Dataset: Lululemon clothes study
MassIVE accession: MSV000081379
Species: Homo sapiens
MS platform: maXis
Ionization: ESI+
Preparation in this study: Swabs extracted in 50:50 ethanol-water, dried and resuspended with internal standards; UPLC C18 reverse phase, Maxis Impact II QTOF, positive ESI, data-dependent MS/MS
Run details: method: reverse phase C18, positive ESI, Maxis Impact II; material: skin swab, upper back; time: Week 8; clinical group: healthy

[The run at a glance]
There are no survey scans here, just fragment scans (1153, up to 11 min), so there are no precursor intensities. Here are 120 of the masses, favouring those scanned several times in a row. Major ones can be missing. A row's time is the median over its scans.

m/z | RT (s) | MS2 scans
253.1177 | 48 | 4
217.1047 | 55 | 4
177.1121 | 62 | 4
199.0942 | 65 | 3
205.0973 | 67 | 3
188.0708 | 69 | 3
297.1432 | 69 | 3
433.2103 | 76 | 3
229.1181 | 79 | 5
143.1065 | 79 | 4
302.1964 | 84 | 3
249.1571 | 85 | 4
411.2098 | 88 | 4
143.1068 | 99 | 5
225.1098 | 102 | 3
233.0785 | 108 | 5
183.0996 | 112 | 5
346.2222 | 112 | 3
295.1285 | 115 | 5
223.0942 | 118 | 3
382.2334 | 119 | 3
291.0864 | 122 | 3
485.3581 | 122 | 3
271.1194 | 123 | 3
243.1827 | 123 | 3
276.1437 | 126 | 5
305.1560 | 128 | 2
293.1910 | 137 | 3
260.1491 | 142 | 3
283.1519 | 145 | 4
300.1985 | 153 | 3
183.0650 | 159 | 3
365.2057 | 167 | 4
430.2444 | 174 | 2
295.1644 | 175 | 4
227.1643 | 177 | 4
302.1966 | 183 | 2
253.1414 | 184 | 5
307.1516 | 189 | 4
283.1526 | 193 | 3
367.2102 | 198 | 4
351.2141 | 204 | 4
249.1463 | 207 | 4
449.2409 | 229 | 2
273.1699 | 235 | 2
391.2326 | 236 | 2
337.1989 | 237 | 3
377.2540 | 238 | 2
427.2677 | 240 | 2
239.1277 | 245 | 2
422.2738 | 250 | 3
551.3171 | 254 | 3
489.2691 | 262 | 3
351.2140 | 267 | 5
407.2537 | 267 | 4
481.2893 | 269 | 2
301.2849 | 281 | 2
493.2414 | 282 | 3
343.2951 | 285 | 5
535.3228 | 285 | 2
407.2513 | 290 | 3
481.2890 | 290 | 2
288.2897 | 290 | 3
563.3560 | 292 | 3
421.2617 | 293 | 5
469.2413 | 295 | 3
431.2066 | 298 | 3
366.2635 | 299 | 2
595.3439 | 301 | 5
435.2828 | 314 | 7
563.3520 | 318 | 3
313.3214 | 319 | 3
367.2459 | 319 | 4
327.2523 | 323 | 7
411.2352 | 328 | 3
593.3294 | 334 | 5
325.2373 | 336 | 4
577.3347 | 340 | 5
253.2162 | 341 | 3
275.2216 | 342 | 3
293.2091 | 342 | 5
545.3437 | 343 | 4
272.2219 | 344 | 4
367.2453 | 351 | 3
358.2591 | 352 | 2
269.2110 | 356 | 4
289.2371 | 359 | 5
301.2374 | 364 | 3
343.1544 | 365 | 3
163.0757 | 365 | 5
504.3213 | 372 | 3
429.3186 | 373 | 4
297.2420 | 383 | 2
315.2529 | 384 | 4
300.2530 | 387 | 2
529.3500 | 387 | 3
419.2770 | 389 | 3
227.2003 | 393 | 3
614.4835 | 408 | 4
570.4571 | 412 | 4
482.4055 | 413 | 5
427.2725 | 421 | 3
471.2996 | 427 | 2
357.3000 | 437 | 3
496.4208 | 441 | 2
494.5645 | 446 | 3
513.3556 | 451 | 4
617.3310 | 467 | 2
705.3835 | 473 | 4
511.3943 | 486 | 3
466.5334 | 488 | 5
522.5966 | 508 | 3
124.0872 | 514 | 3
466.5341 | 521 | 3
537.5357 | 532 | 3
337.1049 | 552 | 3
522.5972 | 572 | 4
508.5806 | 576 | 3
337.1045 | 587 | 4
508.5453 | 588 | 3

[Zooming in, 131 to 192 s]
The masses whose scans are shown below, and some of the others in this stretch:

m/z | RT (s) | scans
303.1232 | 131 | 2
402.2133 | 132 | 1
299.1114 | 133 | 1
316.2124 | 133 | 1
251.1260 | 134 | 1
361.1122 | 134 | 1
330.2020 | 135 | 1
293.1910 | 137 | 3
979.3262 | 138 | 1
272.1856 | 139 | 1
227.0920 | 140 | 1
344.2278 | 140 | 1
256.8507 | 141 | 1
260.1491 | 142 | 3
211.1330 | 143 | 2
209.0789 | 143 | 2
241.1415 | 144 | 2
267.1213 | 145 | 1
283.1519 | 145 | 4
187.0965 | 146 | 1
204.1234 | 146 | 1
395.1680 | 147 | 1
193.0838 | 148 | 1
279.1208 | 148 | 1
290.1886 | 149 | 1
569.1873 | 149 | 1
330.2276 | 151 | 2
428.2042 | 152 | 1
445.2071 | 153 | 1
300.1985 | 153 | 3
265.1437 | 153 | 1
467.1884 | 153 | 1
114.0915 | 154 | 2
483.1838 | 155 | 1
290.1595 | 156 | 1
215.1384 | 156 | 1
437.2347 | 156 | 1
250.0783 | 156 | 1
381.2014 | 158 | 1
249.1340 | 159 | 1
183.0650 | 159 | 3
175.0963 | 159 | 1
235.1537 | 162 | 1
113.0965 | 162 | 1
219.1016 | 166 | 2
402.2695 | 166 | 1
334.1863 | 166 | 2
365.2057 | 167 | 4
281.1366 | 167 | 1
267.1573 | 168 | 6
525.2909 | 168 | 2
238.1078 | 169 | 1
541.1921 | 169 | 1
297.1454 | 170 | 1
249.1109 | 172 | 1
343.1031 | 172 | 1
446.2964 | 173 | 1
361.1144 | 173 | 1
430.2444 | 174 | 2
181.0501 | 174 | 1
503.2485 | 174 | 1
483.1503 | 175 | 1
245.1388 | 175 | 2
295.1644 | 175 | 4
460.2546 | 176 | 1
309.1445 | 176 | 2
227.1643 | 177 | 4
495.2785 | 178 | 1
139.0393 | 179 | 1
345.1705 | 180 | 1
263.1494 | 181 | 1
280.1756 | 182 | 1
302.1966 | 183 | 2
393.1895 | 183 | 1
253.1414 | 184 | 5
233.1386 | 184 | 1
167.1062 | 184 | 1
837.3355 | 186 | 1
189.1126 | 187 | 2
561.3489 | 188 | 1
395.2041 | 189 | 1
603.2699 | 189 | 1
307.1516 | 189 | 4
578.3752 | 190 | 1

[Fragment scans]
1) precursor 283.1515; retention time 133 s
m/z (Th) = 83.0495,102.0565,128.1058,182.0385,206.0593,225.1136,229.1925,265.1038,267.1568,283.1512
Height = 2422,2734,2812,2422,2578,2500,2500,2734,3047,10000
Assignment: Tentative composition C15H23O5+. A better scan would help confirm this. Some main peaks are unassigned, so the spectrum may be mixed.

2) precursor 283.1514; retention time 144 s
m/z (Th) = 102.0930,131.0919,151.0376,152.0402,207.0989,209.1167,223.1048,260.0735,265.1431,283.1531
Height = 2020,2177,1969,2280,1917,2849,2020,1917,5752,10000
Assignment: Tentative composition C15H23O5+. A better scan would help confirm this.

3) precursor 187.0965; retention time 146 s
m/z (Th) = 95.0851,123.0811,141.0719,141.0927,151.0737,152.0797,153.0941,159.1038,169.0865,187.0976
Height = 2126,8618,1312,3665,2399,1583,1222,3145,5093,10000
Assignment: C9H15O4+; most likely C9H14O4 as [M+H]+. No structure assigned. Confidence 0.89.
Peak formulas, by exact mass:
95.0851 C7H11+ (C2H4O4 lost)
123.0811 C8H11O+ (CH2O2 + H2O lost)
141.0927 C8H13O2+ (CH2O2 lost)
151.0737 C9H11O2+ (2 H2O lost)
169.0865 C9H13O3+ (H2O lost)
187.0976 C9H15O4+ precursor

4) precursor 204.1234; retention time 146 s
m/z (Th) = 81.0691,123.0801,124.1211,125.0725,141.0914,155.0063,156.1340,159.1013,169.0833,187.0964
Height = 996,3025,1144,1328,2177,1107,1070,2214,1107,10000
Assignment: Elutes with scan 3, and the two masses fit one molecule, C9H14O4, as [M+H]+ there and [M+NH4]+ here. So this ion is probably C9H18NO4+.
Peak formulas, by exact mass:
81.0691 C6H9+
123.0801 C8H11O+
141.0914 C8H13O2+ (CH5NO2 lost)
159.1013 C8H15O3+ (CH3NO lost)
187.0964 C9H15O4+ (NH3 lost)

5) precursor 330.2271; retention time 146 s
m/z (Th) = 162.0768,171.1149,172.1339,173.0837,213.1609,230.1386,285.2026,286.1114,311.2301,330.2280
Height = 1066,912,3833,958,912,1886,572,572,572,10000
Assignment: Tentative composition C17H32NO5+. A better scan would help confirm this.

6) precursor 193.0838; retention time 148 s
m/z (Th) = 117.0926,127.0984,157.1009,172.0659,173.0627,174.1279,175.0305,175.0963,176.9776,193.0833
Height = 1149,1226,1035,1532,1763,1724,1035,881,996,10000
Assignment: Tentative composition C9H14NaO3+. A better scan would help confirm this.

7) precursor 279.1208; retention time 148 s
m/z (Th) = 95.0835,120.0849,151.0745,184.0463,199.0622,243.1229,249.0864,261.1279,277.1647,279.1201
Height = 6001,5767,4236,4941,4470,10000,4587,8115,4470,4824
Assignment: No formula scored well. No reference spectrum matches.

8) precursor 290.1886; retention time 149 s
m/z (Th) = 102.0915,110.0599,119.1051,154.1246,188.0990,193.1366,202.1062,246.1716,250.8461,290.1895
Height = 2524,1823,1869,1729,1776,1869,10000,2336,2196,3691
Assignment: Fragments with one fitting formula: 154.1246 C9H16NO+, 119.1051 C6H15O2+. No formula scored well. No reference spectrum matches.

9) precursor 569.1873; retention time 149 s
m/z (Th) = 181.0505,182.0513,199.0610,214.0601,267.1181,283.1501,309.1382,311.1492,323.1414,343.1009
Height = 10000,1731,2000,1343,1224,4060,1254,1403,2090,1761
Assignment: Tentative composition C26H33O14+. Confidence 0.79.
Peak formulas, by exact mass:
181.0505 C9H9O4+
199.0610 C9H11O5+
267.1181 C21H15+
283.1501 C22H19+
311.1492 C16H23O6+
323.1414 C24H19O+
343.1009 C15H19O9+

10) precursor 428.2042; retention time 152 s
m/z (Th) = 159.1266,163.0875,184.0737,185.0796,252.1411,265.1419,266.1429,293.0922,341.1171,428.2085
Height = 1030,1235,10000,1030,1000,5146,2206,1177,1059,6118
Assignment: A weak lead: LPC 9:1;O2, C17H34NO9P, [M+H]+. A better scan would help confirm this. Confidence 0.66.
Peak formulas, by exact mass:
265.1419 C15H21O4+
428.2085 C17H35NO9P+ precursor

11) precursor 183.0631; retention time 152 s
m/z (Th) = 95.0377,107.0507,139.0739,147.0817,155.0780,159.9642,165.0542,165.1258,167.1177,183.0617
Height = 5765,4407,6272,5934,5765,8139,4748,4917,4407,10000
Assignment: Tentative composition C9H11O4+. A better scan would help confirm this.

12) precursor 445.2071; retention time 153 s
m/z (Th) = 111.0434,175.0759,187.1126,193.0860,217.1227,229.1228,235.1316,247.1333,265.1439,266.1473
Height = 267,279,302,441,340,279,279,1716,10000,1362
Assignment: [M+H]+ of C21H32O10; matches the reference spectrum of OC1C(OC2CC3(C)COC(C)(C2)C3(O)C=CC(C)=CC(=O)O)OC(CO)C(O)C1O. A positional isomer or stereoisomer could give the same spectrum. Class: Lipids and lipid-like molecules / Prenol lipids.
Peak formulas, by exact mass:
111.0434 C6H7O2+
187.1126 C13H15O+
193.0860 C11H13O3+
217.1227 C14H17O2+
229.1228 C15H17O2+
235.1316 C14H19O3+
247.1333 C15H19O3+
265.1439 C15H21O4+

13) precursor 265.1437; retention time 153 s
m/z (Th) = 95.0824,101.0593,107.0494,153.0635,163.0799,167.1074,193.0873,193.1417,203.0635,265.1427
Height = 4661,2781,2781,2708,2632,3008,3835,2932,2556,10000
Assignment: The ion is C15H21O4+. Some main peaks are unassigned, so the spectrum may be mixed.

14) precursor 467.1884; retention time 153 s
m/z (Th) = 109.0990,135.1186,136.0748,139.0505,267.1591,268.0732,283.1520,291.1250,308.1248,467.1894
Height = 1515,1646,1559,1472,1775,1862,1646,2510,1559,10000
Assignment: Comes out with scan 12, and the two masses fit one molecule, C21H32O10, as [M+H]+ there and [M+Na]+ here. So this ion is probably C21H32NaO10+.
Peak formulas, by exact mass:
135.1186 C10H15+
291.1250 C16H19O5+

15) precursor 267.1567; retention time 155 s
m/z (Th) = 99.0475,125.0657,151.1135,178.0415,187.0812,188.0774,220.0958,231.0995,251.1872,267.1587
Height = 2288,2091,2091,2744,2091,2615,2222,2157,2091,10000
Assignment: Tentative composition C15H23O4+. A better scan would help confirm this. Some main peaks are unassigned, so the spectrum may be mixed.

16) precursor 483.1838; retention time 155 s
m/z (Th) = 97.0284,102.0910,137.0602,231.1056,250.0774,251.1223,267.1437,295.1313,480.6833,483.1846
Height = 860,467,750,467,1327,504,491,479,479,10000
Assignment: Tentatively CC(CCc1ccc(O)cc1)OC1OC(COC2OCC(O)(CO)C2O)C(O)C(O)C1O or a related isomer (C21H32O11, [M+Na]+). This ion alone may not settle the call. Confidence 0.50.
Peak formulas, by exact mass:
97.0284 C5H5O2+
137.0602 C8H9O2+
267.1437 C11H23O7+
295.1313 C19H19O3+
483.1846 C21H32NaO11+ precursor

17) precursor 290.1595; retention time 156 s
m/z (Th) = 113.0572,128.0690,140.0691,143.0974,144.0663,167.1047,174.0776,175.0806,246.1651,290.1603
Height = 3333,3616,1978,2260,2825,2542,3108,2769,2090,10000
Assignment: Tentative composition C13H24NO6+. This ion alone may not settle the call. Some main peaks are unassigned, so the spectrum may be mixed.

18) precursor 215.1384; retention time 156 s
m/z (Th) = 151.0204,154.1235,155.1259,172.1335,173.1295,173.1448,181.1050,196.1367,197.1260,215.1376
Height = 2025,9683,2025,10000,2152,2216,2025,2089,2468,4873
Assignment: Tentative composition C10H19N2O3+. Confidence 0.85.
Structure candidates for C10H18N2O3 [M+H]+, most likely first:
Dethiobiotin, CC1NC(=O)NC1CCCCCC(=O)O (0.16)
other (0.84)
Peak formulas, by exact mass:
154.1235 C9H16NO+ (CH3NO2 lost)
172.1335 C9H18NO2+ (HNCO lost)
173.1295 C8H17N2O2+ (C2H2O lost)
215.1376 C10H19N2O3+ precursor

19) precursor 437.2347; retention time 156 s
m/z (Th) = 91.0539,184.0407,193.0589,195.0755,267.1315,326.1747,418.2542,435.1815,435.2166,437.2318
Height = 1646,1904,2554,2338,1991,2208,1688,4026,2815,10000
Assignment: The ion is C18H38NaO10+. This ion alone may not settle the call.

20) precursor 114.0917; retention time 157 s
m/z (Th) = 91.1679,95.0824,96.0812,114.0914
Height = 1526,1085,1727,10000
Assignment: C6H12NO+; most likely C6H11NO as [M+H]+. No structure assigned.

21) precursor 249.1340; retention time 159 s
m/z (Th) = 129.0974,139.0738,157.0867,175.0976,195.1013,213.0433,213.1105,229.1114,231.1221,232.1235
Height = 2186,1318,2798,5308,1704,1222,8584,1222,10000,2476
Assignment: A weak lead: MG 8:1;O2, C11H20O6, [M+H]+. Confidence 0.51.
Peak formulas, by exact mass:
139.0738 C8H11O2+
157.0867 C8H13O3+ (C3H8O3 lost)
175.0976 C8H15O4+ (C3H6O2 lost)
195.1013 C11H15O3+ (3 H2O lost)
213.1105 C11H17O4+ (2 H2O lost)
231.1221 C11H19O5+ (H2O lost)

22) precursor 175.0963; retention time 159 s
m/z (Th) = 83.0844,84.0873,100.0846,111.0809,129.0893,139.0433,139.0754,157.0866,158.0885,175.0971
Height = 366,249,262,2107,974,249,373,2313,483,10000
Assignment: [M+H]+ of C8H14O4; best candidate, uncertain: Suberic acid, O=C(O)CCCCCCC(=O)O. Confidence 0.58.
Structure candidates for C8H14O4 [M+H]+, most likely first:
Suberic acid, O=C(O)CCCCCCC(=O)O (0.58)
other (0.42)
Peak formulas, by exact mass:
83.0844 C6H11+ (C2H4O4 lost)
111.0809 C7H11O+ (CH2O2 + H2O lost)
129.0893 C7H13O2+ (CH2O2 lost)
139.0754 C8H11O2+ (2 H2O lost)
157.0866 C8H13O3+ (H2O lost)
175.0971 C8H15O4+ precursor

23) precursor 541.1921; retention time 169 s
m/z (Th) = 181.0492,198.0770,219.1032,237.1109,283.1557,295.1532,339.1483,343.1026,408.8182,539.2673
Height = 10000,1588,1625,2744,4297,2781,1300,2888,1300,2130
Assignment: Tentative composition C25H33O13+. Confidence 0.54.
Peak formulas, by exact mass:
181.0492 C9H9O4+
219.1032 C13H15O3+
237.1109 C13H17O4+
283.1557 C15H23O5+
295.1532 C16H23O5+
343.1026 C15H19O9+

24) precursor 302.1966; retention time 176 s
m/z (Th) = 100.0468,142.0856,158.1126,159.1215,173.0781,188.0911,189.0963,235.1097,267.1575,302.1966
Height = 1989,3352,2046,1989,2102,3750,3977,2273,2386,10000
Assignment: Tentative composition C15H28NO5+. A better scan would help confirm this. Some main peaks are unassigned, so the spectrum may be mixed.

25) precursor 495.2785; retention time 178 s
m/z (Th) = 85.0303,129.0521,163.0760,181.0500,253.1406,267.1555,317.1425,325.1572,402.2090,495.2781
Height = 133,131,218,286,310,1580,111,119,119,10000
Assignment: [M+Na]+ of C21H44O11; best candidate, uncertain: COCCOCCOCCOCCOCCOCCOCCOCCOCCOCCO. This ion alone may not settle the call. Confidence 0.56.
Peak formulas, by exact mass:
85.0303 C4H5O2+
129.0521 C4H10NaO3+
163.0760 C10H11O2+
181.0500 C9H9O4+
317.1425 C11H25O10+
495.2781 C21H44NaO11+ precursor

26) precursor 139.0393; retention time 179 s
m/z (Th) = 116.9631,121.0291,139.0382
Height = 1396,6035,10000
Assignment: C7H7O3+; most likely C7H6O3 as [M+H]+. No structure assigned. Confidence 0.80.
Structure candidates for C7H6O3 [M+H]+, most likely first:
Salicylic acid, O=C(O)c1ccccc1O (0.14)
2H-cyclopenta[b]furan-2,5-diol, OC1=CC2=CC(O)OC2=C1 (0.04)
other (0.82)
Peak formulas, by exact mass:
121.0291 C7H5O2+ (H2O lost)
139.0382 C7H7O3+ precursor

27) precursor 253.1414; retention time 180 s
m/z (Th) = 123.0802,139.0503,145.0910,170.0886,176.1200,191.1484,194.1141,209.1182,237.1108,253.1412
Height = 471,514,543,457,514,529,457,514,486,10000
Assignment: Tentative composition C12H22NaO4+. A better scan would help confirm this.

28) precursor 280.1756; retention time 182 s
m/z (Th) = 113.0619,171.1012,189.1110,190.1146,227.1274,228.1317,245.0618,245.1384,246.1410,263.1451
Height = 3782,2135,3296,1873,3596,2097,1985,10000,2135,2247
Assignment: Tentative composition C12H26NO6+. A better scan would help confirm this.

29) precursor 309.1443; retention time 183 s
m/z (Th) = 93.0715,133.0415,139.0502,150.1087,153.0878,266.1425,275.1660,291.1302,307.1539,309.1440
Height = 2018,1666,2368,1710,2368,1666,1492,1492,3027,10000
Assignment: Tentative composition C15H21N2O5+. A better scan would help confirm this.

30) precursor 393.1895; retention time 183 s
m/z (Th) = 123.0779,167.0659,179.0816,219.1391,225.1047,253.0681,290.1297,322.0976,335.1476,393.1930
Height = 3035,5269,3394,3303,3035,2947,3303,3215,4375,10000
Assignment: Tentative composition C19H30NaO7+. This ion alone may not settle the call.

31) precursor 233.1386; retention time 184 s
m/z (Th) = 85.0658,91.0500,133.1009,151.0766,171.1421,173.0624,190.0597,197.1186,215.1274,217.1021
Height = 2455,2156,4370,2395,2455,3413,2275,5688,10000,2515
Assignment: Tentative composition C11H21O5+. Some main peaks are unassigned, so the spectrum may be mixed.

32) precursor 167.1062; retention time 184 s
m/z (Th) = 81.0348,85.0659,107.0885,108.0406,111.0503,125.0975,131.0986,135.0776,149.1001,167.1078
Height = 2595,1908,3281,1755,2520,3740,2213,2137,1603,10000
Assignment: Tentative composition C10H15O2+.

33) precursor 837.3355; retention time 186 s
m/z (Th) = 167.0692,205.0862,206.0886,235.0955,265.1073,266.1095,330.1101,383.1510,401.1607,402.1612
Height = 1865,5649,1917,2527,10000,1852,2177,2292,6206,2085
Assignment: The ion is C44H53O16+. Confidence 1.00.
Peak formulas, by exact mass:
167.0692 C9H11O3+
205.0862 C12H13O3+
235.0955 C13H15O4+
265.1073 C14H17O5+
401.1607 C22H25O7+

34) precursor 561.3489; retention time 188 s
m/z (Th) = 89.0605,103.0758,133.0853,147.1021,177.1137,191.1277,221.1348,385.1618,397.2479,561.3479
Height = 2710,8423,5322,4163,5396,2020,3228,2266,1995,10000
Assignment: C25H53O13+; most likely C25H52O13 as [M+H]+. No structure assigned. Confidence 0.74.
Structure candidates for C25H52O13 [M+H]+, most likely first:
COCCOCCOCCOCCOCCOCCOCCOCCOCCOCCOCCOCCO (0.38)
CC(O)COCCOCCOCCOCCOCCOCCOCCOCCOCCOCCOCCO (0.09)
COCCOCCOCCCCOOCCOCCOCCOCCOCCOCCOCCOCCO (0.05)
other (0.48)
Peak formulas, by exact mass:
89.0605 C4H9O2+
103.0758 C5H11O2+
133.0853 C6H13O3+
147.1021 C7H15O3+
177.1137 C8H17O4+
191.1277 C9H19O4+
221.1348 C17H17+
397.2479 C18H37O9+
561.3479 C25H53O13+ precursor

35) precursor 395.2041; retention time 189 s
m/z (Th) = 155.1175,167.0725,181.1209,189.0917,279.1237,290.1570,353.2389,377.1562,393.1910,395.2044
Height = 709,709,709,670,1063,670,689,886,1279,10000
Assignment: Tentative composition C19H32NaO7+. This ion alone may not settle the call.

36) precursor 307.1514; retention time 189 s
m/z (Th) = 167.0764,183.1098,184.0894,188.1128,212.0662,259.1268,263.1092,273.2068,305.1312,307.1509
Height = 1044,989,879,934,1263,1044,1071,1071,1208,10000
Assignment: Tentative composition C17H23O5+. A better scan would help confirm this.

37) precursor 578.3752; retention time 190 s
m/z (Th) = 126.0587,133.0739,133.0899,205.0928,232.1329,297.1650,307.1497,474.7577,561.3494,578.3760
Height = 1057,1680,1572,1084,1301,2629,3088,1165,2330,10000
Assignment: Elutes with scan 34, and the two masses fit one molecule, C25H52O13, as [M+H]+ there and [M+NH4]+ here. So this ion is probably C25H56NO13+.

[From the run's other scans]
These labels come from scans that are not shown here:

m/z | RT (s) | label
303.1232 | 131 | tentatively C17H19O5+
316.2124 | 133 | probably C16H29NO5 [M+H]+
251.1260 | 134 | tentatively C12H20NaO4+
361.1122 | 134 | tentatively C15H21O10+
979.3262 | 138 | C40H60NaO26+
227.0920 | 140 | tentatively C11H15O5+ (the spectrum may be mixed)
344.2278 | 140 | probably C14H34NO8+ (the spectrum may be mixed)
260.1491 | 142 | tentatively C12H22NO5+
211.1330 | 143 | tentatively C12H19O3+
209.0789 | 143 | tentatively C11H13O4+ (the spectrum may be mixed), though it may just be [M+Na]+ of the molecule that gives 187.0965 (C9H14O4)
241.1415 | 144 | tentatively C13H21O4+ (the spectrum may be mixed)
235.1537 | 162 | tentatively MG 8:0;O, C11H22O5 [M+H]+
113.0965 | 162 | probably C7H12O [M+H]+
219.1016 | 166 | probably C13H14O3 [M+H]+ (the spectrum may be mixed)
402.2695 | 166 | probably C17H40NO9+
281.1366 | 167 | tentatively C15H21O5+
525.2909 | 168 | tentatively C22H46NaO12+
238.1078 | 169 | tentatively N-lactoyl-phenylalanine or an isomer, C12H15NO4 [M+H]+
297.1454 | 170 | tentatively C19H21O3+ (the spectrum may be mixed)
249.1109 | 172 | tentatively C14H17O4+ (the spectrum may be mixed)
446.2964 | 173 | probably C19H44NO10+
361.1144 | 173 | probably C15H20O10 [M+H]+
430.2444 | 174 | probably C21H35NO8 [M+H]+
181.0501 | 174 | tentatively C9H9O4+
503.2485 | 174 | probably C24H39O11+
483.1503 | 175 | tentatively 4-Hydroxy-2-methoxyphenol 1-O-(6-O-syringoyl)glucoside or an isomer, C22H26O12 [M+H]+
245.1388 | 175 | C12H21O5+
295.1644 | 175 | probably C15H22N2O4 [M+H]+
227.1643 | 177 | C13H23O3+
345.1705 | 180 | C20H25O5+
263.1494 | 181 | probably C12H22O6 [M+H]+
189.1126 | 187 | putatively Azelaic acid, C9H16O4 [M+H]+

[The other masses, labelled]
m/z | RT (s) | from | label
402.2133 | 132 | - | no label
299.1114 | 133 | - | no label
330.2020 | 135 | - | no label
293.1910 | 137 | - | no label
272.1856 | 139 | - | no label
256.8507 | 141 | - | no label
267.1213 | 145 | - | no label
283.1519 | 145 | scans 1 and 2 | tentatively C15H23O5+ (the spectrum may be mixed)
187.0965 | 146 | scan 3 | probably C9H14O4 [M+H]+
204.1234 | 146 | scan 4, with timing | probably [M+NH4]+ of the molecule that gives 187.0965 (C9H14O4)
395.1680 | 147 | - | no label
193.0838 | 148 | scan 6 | tentatively C9H14NaO3+
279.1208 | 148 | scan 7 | no label
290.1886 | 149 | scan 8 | no label
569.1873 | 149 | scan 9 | tentatively C26H33O14+
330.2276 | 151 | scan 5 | tentatively C17H32NO5+
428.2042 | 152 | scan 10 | tentatively LPC 9:1;O2, C17H34NO9P [M+H]+
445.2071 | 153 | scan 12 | putatively CC(C=CC1(O)C2(C)COC1(C)CC(OC1OC(CO)C(O)C(O)C1O)C2)=CC(=O)O or an isomer, C21H32O10 [M+H]+
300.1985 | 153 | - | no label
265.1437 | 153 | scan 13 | probably C15H21O4+ (the spectrum may be mixed)
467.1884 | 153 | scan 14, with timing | probably [M+Na]+ of the molecule that gives 445.2071 (C21H32O10)
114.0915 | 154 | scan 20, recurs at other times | probably C6H11NO [M+H]+ (perhaps background, or a peak's tail)
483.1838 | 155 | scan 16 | tentatively CC(CCc1ccc(O)cc1)OC1OC(COC2OCC(O)(CO)C2O)C(O)C(O)C1O or an isomer, C21H32O11 [M+Na]+
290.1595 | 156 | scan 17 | tentatively C13H24NO6+ (the spectrum may be mixed)
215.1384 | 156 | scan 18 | tentatively C10H19N2O3+
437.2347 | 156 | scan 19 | probably C18H38NaO10+
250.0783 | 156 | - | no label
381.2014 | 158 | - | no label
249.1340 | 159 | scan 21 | tentatively MG 8:1;O2, C11H20O6 [M+H]+
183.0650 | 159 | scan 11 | tentatively C9H11O4+
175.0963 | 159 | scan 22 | tentatively Suberic acid, C8H14O4 [M+H]+
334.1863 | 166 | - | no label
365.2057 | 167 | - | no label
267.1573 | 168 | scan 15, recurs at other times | tentatively C15H23O4+ (the spectrum may be mixed) (perhaps background, or a peak's tail)
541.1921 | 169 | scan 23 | tentatively C25H33O13+
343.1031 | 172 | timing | probably [M+H-H2O]+ of the molecule that gives 361.1144 (C15H20O10)
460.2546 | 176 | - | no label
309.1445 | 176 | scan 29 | tentatively C15H21N2O5+
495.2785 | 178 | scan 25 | tentatively COCCOCCOCCOCCOCCOCCOCCOCCOCCOCCO, C21H44O11 [M+Na]+, usually a lab contaminant
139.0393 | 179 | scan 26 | probably C7H6O3 [M+H]+
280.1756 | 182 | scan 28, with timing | probably [M+NH4]+ of the molecule that gives 263.1494 (C12H22O6)
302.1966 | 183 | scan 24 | tentatively C15H28NO5+ (the spectrum may be mixed)
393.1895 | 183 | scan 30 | tentatively C19H30NaO7+
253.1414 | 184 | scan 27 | tentatively C12H22NaO4+
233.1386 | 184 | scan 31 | tentatively C11H21O5+ (the spectrum may be mixed)
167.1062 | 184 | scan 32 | tentatively C10H15O2+
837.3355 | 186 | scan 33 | C44H53O16+
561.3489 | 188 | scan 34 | probably C25H52O13 [M+H]+
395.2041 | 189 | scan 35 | tentatively C19H32NaO7+
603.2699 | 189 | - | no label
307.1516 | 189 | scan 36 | tentatively C17H23O5+
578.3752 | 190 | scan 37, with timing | probably [M+NH4]+ of the molecule that gives 561.3489 (C25H52O13)

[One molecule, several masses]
- At 146 s, 2 masses probably come from one molecule, C9H14O4: 187.0965 [M+H]+ and 204.1234 [M+NH4]+.
- At 153 s, 2 masses probably come from one molecule, putatively CC(C=CC1(O)C2(C)COC1(C)CC(OC1OC(CO)C(O)C(O)C1O)C2)=CC(=O)O or an isomer (C21H32O10): 445.2071 [M+H]+ and 467.1884 [M+Na]+.
- At 173 s, 2 masses probably come from one molecule, C15H20O10: 361.1144 [M+H]+ and 343.1031 [M+H-H2O]+.
- At 181 s, 2 masses probably come from one molecule, C12H22O6: 263.1494 [M+H]+ and 280.1756 [M+NH4]+.
- At 188 s, 2 masses probably come from one molecule, C25H52O13: 561.3489 [M+H]+ and 578.3752 [M+NH4]+.